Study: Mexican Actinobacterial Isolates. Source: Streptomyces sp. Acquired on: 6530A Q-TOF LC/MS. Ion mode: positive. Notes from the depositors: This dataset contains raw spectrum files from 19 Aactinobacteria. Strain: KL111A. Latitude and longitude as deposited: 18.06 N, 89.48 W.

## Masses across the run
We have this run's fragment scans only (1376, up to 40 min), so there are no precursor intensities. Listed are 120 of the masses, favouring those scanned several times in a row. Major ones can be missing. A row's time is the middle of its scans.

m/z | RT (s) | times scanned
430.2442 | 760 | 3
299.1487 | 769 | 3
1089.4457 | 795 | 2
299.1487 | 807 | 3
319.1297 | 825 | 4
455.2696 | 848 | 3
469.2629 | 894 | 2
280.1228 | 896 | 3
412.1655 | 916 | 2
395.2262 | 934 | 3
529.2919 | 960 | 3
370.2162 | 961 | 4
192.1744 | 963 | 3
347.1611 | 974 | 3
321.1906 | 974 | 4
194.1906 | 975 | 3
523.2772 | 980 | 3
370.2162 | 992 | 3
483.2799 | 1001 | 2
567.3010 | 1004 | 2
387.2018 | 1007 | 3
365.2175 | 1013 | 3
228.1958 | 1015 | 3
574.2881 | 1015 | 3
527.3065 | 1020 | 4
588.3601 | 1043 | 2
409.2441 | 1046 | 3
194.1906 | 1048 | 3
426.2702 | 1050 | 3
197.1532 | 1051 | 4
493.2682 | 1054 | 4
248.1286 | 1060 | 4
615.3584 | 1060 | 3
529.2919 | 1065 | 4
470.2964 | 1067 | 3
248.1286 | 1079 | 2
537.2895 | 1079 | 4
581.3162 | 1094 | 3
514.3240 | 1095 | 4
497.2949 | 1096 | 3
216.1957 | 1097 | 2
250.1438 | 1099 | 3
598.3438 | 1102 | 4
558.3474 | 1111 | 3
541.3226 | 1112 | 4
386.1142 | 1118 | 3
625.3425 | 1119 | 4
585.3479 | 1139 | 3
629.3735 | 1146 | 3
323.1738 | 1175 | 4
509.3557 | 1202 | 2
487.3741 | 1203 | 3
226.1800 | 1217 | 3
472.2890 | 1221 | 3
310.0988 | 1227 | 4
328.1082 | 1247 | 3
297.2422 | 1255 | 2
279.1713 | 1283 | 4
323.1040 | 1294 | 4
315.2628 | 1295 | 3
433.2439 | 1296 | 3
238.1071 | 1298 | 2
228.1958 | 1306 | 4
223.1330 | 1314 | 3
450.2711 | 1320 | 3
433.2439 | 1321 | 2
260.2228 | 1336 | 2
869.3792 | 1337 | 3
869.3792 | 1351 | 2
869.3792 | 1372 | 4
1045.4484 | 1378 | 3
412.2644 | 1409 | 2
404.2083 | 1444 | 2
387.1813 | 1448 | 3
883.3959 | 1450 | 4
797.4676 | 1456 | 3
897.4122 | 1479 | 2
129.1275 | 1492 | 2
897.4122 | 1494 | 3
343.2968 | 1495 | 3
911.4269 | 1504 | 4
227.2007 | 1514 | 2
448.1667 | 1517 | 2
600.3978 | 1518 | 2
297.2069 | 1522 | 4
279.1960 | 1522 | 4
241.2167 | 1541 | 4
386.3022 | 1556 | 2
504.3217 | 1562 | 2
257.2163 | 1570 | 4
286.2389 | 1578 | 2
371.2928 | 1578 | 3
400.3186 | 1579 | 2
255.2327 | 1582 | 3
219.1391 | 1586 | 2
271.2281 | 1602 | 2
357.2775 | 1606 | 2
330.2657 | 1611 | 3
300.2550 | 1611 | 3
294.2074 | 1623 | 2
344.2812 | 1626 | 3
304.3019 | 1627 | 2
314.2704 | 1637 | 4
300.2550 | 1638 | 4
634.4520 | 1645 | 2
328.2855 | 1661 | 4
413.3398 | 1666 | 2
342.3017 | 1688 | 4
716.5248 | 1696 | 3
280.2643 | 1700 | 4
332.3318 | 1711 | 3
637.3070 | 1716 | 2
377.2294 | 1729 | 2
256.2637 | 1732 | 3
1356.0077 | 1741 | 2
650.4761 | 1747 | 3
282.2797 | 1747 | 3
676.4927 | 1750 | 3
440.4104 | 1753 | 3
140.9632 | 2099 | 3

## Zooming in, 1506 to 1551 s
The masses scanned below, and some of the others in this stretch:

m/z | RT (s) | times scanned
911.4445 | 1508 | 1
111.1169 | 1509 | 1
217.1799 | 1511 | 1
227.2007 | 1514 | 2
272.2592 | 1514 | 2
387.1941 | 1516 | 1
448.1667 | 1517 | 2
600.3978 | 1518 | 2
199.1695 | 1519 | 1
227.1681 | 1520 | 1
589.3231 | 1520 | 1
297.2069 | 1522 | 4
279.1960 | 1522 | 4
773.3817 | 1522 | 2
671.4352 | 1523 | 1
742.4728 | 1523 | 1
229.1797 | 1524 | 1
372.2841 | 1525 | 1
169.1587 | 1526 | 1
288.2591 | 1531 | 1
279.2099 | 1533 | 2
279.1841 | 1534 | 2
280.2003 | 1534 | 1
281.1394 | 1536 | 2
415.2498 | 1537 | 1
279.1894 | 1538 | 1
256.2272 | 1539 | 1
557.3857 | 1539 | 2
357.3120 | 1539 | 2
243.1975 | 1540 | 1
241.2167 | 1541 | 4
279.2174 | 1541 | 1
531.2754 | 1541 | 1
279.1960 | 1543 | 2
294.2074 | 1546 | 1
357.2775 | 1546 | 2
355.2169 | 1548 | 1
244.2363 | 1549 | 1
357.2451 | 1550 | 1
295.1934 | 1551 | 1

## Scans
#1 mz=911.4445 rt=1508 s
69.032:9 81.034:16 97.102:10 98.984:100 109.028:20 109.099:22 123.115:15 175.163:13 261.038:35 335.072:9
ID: By mass alone: 97.102 C7H13+.

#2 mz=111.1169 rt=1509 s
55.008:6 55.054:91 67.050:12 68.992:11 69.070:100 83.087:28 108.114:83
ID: The ion is C8H15+. A better scan would help confirm this.
Assigned peaks:
- 83.087: C6H11+ (C2H4 lost)
- 69.070: C5H9+ (C3H6 lost)
- 55.054: C4H7+ (C4H8 lost)

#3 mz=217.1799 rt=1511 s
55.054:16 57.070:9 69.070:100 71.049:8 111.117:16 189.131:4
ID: Ion C12H25O3+, likely [M+H]+ of C12H24O3; structure open.
Assigned peaks:
- 111.117: C8H15+
- 71.049: C4H7O+
- 69.070: C5H9+
- 57.070: C4H9+
- 55.054: C4H7+
Chance of each structure for C12H24O3 [M+H]+:
- 28% CC(C)C(=O)OCC(C)(C)C(O)C(C)C
- 7% (1-hydroxy-2,2,4-trimethylpentan-3-yl) 2-methylpropanoate, CC(C)C(=O)OC(C(C)C)C(C)(C)CO
- 3% 3-hydroxy-2,4,4-trimethylpentyl 2-methylpropanoate, CC(C)C(=O)OCC(C)C(O)C(C)(C)C
- 3% CC(C)C(=O)OC(C(C)CO)C(C)(C)C
- 59% something else

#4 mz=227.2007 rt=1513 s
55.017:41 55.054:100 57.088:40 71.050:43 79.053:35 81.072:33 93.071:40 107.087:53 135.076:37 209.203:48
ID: Ion C14H27O2+, likely [M+H]+ of C14H26O2; structure open.
Assigned peaks:
- 107.087: C8H11+
- 93.071: C7H9+
- 79.053: C6H7+
- 71.050: C4H7O+
- 55.054: C4H7+
- 55.017: C3H3O+

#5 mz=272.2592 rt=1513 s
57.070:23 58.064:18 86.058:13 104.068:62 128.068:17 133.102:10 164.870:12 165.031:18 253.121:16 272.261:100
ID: Best ion formula, uncertain: C16H34NO2+.

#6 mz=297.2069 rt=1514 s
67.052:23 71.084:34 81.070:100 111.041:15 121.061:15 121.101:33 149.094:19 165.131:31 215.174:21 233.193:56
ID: Ion C17H29O4+, likely [M+H]+ of C17H28O4; structure open.
Assigned peaks:
- 121.101: C9H13+
- 81.070: C6H9+
- 71.084: C5H11+
- 67.052: C5H7+

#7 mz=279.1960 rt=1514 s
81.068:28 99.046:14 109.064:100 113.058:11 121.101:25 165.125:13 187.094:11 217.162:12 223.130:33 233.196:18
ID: Appears at about the same time as scan 6, and together they fit one molecule, C17H28O4, as [M+H]+ there and [M+H-H2O]+ here. So this ion is probably C17H27O3+.
Assigned peaks:
- 223.130: C13H19O3+ (C4H8 lost)
- 165.125: C11H17O+
- 121.101: C9H13+
- 113.058: C6H9O2+
- 109.064: C7H9O+
- 81.068: C6H9+

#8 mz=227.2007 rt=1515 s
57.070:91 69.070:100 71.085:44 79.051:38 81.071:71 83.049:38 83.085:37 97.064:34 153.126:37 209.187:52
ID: The ion is C14H27O2+.
Assigned peaks:
- 209.187: C14H25O+ (H2O lost)
- 153.126: C10H17O+ (C4H10O lost)
- 97.064: C6H9O+
- 83.085: C6H11+
- 83.049: C5H7O+
- 81.071: C6H9+
- 71.085: C5H11+
- 69.070: C5H9+
- 57.070: C4H9+

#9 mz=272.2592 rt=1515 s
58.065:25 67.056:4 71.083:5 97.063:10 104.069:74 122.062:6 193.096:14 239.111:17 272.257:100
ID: [M+H]+ of C16H33NO2; probably 2-(Dodecyldimethylammonio)acetate, CCCCCCCCCCCC[N+](C)(C)CC(=O)[O-] or a near isomer.
Assigned peaks:
- 272.257: C16H34NO2+ precursor
- 104.069: C4H10NO2+
- 97.063: C6H9O+
- 58.065: C3H8N+

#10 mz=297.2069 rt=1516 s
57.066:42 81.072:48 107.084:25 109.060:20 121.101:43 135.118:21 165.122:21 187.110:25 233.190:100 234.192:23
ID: Best ion formula, uncertain: C17H29O4+. Much of the strong signal is not assigned to this ion.

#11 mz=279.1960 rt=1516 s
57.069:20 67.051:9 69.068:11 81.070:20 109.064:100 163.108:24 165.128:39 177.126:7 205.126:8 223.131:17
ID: Elutes with scan 6, and together they fit one molecule, C17H28O4, as [M+H]+ there and [M+H-H2O]+ here. The ion is then C17H27O3+.
Assigned peaks:
- 223.131: C13H19O3+ (C4H8 lost)
- 177.126: C12H17O+
- 165.128: C11H17O+
- 109.064: C7H9O+
- 81.070: C6H9+
- 69.068: C5H9+
- 57.069: C4H9+

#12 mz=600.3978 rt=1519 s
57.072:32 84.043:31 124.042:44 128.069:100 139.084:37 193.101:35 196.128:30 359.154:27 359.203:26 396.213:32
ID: By mass alone: 57.072 C4H9+.

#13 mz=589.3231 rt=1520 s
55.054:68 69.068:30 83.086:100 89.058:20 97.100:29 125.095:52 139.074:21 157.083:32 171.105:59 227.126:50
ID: By mass alone: 97.100 C7H13+, 89.058 C4H9O2+, 83.086 C6H11+, 69.068 C5H9+, 55.054 C4H7+.

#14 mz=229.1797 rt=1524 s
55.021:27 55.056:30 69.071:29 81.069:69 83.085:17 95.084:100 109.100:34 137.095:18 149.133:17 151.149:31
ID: Ion C13H25O3+, likely [M+H]+ of C13H24O3; structure open.
Assigned peaks:
- 151.149: C11H19+ (C2H6O3 lost)
- 149.133: C11H17+
- 109.100: C8H13+
- 95.084: C7H11+
- 83.085: C6H11+
- 81.069: C6H9+
- 69.071: C5H9+
- 55.056: C4H7+

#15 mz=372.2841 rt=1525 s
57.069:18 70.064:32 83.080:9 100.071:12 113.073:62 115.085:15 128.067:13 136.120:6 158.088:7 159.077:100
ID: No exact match. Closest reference: Citrulline-C12:0, CCCCCCCCCCCC(=O)NC(CCCNC(N)=O)C(=O)O ([M+H]+ 358.2700), shifted by +14.0157 (+CH2). Ion C19H38N3O4+, neutral C19H37N3O4. Treat the relationship as a lead only.
Assigned peaks:
- 159.077: C6H11N2O3+
- 115.085: C5H11N2O+
- 113.073: C5H9N2O+
- 70.064: C4H8N+
- 57.069: C4H9+

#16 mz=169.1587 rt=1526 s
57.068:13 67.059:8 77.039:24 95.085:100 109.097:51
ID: Ion C11H21O+, likely [M+H]+ of C11H20O; structure open.
Assigned peaks:
- 95.085: C7H11+ (C4H10O lost)
- 57.068: C4H9+
Chance of each structure for C11H20O [M+H]+:
- 42% undec-7-en-2-one, CCCC=CCCCCC(C)=O
- 6% 5-ethenylnon-1-en-5-ol, C=CCCC(O)(C=C)CCCC
- 52% something else

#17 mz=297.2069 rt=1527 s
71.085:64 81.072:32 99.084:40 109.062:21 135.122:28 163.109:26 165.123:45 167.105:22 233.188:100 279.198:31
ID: Best ion formula, uncertain: C17H29O4+.

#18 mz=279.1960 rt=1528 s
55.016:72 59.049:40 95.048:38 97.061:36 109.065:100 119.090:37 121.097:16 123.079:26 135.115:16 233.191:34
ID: This mass peaks at the same time as that of scan 6, and together they fit one molecule, C17H28O4, as [M+H]+ there and [M+H-H2O]+ here. So this ion is probably C17H27O3+.
Assigned peaks:
- 233.191: C16H25O+ (CH2O2 lost)
- 135.115: C10H15+
- 123.079: C8H11O+
- 109.065: C7H9O+
- 95.048: C6H7O+
- 59.049: C3H7O+
- 55.016: C3H3O+

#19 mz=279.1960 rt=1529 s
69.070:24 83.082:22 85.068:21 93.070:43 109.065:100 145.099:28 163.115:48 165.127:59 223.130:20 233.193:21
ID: This mass peaks at the same time as that of scan 6, and the two masses fit one molecule, C17H28O4, as [M+H]+ there and [M+H-H2O]+ here. So this ion is probably C17H27O3+.
Assigned peaks:
- 223.130: C13H19O3+ (C4H8 lost)
- 165.127: C11H17O+
- 109.065: C7H9O+
- 93.070: C7H9+
- 69.070: C5H9+
Chance of each structure for C17H26O3 [M+H]+:
- 9% CC(=O)OCC1=CC(=O)C(C(C)CCC=C(C)C)CC1
- 9% C=C1C(OC(C)=O)CC(C(C)CCC=C(C)C)C2OC12
- 3% CC(=O)OC1CC(C(C)CCC=C(C)C)C(=O)C=C1C (in silico)
- 79% something else

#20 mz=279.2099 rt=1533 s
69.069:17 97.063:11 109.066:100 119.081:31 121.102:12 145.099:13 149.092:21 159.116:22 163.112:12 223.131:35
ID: By mass alone: 121.102 C9H13+, 69.069 C5H9+.

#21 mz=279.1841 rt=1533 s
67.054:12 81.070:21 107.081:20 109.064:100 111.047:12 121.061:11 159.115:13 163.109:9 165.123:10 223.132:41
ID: No confident match or formula.

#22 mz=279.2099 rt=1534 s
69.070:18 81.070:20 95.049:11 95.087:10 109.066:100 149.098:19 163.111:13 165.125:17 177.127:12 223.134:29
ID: By mass alone: 95.087 C7H11+, 69.070 C5H9+.

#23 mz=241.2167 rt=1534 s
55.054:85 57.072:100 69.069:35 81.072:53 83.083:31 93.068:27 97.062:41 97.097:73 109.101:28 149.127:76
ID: The ion is C15H29O2+. Much of the strong signal is not assigned to this ion.

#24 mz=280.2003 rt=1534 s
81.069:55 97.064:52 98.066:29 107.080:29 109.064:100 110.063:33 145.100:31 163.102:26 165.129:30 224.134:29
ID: Best ion formula, uncertain: C17H27O3+. What was isolated is the M+1 isotope of that ion.

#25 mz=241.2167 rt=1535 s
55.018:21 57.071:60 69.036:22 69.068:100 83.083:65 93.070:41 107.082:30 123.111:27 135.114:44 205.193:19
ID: The ion is C15H29O2+.
Assigned peaks:
- 205.193: C15H25+ (2 H2O lost)
- 93.070: C7H9+
- 69.068: C5H9+
- 57.071: C4H9+
- 55.018: C3H3O+
Chance of each structure:
- 16% 15-hydroxypentadecanoate, O=C(O)CCCCCCCCCCCCCCO as [M+H-H2O]+
- 6% Cyclopentadecanolide, O=C1CCCCCCCCCCCCCCO1 as [M+H]+
- 78% something else

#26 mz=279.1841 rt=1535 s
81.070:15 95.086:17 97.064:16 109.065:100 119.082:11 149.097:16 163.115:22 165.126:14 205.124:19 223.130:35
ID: By mass alone: 95.086 C7H11+.

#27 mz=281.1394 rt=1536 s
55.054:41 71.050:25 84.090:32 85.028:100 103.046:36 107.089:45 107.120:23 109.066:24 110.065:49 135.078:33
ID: Best ion formula, uncertain: C15H21O5+. Much of the strong signal is not assigned to this ion.

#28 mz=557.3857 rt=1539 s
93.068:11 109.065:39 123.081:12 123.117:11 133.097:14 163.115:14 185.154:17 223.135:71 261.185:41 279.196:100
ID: Best ion formula, uncertain: C34H53O6+.
Assigned peaks:
- 279.196: C17H27O3+
- 261.185: C17H25O2+
- 185.154: C11H21O2+
- 123.117: C9H15+
- 123.081: C8H11O+
- 109.065: C7H9O+
- 93.068: C7H9+

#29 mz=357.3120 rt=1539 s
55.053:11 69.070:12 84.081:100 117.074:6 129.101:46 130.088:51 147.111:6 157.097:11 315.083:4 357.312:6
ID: Ion C20H41N2O3+, likely [M+H]+ of C20H40N2O3; structure open.
Assigned peaks:
- 357.312: C20H41N2O3+ precursor
- 157.097: C7H13N2O2+
- 147.111: C6H15N2O2+
- 130.088: C6H12NO2+
- 129.101: C6H13N2O+
- 84.081: C5H10N+
- 69.070: C5H9+
- 55.053: C4H7+
Chance of each structure for C20H40N2O3 [M+H]+:
- 13% N6-myristoyl lysine, CCCCCCCCCCCCCC(=O)NCCCCC(N)C(=O)O
- 13% Lys-C14:0, CCCCCCCCCCCCCC(=O)NC(CCCCN)C(=O)O
- 74% something else

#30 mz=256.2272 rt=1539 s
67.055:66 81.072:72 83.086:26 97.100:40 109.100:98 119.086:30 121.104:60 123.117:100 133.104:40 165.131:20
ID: The ion is C15H30NO2+.
Assigned peaks:
- 123.117: C9H15+
- 119.086: C9H11+
- 109.100: C8H13+
- 97.100: C7H13+
- 83.086: C6H11+
- 67.055: C5H7+

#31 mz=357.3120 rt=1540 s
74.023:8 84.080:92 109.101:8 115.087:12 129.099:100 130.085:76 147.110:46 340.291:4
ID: The ion is C20H41N2O3+. Class: Carboxylic acids and derivatives.
Assigned peaks:
- 130.085: C6H12NO2+
- 115.087: C5H11N2O+
- 109.101: C8H13+
- 84.080: C5H10N+
- 74.023: C2H4NO2+

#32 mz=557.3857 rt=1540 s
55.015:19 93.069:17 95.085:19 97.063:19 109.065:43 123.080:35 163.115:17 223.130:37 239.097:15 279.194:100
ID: The ion at 279.194 would be the monomer if this is a proton-bound dimer.

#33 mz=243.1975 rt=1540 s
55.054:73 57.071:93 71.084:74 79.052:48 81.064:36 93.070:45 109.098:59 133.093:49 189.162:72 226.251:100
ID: Best ion formula, uncertain: C14H27O3+. A better scan would help confirm this.

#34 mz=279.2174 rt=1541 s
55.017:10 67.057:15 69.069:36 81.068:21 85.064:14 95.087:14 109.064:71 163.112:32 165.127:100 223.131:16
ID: Tentative formulas, best first: C14H31O5+, score 0.54; C15H27N4O+, score 0.09. Top candidate: [M+H]+ of C14H30O5. Assuming C14H31O5+: peaks explained: 165.127 C11H17O+, 163.112 C11H15O+, 109.064 C7H9O+, 95.087 C7H11+, 85.064 C5H9O+, 81.068 C6H9+, 69.069 C5H9+, 55.017 C3H3O+.

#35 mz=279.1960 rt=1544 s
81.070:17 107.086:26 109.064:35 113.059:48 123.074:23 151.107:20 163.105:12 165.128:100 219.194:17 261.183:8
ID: Best ion formula, uncertain: C17H27O3+.
Assigned peaks:
- 261.183: C17H25O2+ (H2O lost)
- 165.128: C11H17O+
- 113.059: C6H9O2+
- 109.064: C7H9O+
- 107.086: C8H11+
- 81.070: C6H9+

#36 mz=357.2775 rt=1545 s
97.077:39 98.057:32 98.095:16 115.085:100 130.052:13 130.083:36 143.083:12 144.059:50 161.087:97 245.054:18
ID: By mass alone: 115.085 C5H11N2O+, 98.095 C6H12N+, 97.077 C5H9N2+.

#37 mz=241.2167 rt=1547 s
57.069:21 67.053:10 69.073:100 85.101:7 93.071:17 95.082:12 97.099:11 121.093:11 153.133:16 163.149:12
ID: Best ion formula, uncertain: C15H29O2+. Much of the strong signal is not assigned to this ion.

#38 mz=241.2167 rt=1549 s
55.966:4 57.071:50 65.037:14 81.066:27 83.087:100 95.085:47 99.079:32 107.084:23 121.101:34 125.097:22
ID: Ion C15H29O2+, likely [M+H]+ of C15H28O2; structure open.
Assigned peaks:
- 125.097: C8H13O+
- 121.101: C9H13+
- 107.084: C8H11+
- 99.079: C6H11O+
- 95.085: C7H11+
- 83.087: C6H11+
- 65.037: C5H5+
- 57.071: C4H9+
Chance of each structure for C15H28O2 [M+H]+:
- 44% Menthyl isovalerate, CC(C)CC(=O)OC1CC(C)CCC1C(C)C
- 56% something else

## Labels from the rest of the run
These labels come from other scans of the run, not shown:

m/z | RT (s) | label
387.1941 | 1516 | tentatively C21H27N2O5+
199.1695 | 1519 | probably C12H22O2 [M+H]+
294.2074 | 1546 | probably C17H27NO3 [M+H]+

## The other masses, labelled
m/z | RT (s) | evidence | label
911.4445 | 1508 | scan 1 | unknown
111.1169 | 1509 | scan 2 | probably C8H15+
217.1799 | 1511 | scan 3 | probably C12H24O3 [M+H]+
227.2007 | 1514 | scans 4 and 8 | probably C14H26O2 [M+H]+
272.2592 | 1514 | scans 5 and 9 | likely 2-(Dodecyldimethylammonio)acetate or an isomer, C16H33NO2 [M+H]+, usually a lab contaminant
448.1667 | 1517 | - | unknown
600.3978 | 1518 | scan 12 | unknown
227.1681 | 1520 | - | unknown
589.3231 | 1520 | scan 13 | unknown
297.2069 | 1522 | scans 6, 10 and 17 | probably C17H28O4 [M+H]+
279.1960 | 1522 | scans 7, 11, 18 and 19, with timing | probably [M+H-H2O]+ of the molecule that gives 297.2069 (C17H28O4)
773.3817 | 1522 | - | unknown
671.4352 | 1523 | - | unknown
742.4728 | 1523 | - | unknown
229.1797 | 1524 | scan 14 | probably C13H24O3 [M+H]+
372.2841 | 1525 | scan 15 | probably C19H37N3O4 [M+H]+
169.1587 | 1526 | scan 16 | probably C11H20O [M+H]+
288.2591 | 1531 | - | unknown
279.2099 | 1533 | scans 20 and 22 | unknown
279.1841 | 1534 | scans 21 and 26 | unknown
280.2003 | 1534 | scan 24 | perhaps an isotope peak of C17H27O3+
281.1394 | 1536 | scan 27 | tentatively C15H21O5+ (the spectrum may be mixed)
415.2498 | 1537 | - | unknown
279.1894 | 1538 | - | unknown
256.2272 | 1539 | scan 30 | C15H30NO2+
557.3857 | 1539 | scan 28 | tentatively C34H53O6+
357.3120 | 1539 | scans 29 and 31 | probably C20H40N2O3 [M+H]+
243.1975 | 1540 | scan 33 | tentatively C14H27O3+
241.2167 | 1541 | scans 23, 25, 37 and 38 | probably C15H28O2 [M+H]+
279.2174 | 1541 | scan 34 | unknown
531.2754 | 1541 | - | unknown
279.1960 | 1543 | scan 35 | tentatively C17H27O3+
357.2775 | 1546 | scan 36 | unknown
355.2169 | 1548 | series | probably an ethoxylated polymer, in a series 44.026 Da apart in neutral mass
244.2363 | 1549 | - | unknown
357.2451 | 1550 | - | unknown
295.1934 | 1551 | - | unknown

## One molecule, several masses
- At 1522 s, 2 masses probably come from one molecule, C17H28O4: 297.2069 [M+H]+ and 279.1960 [M+H-H2O]+.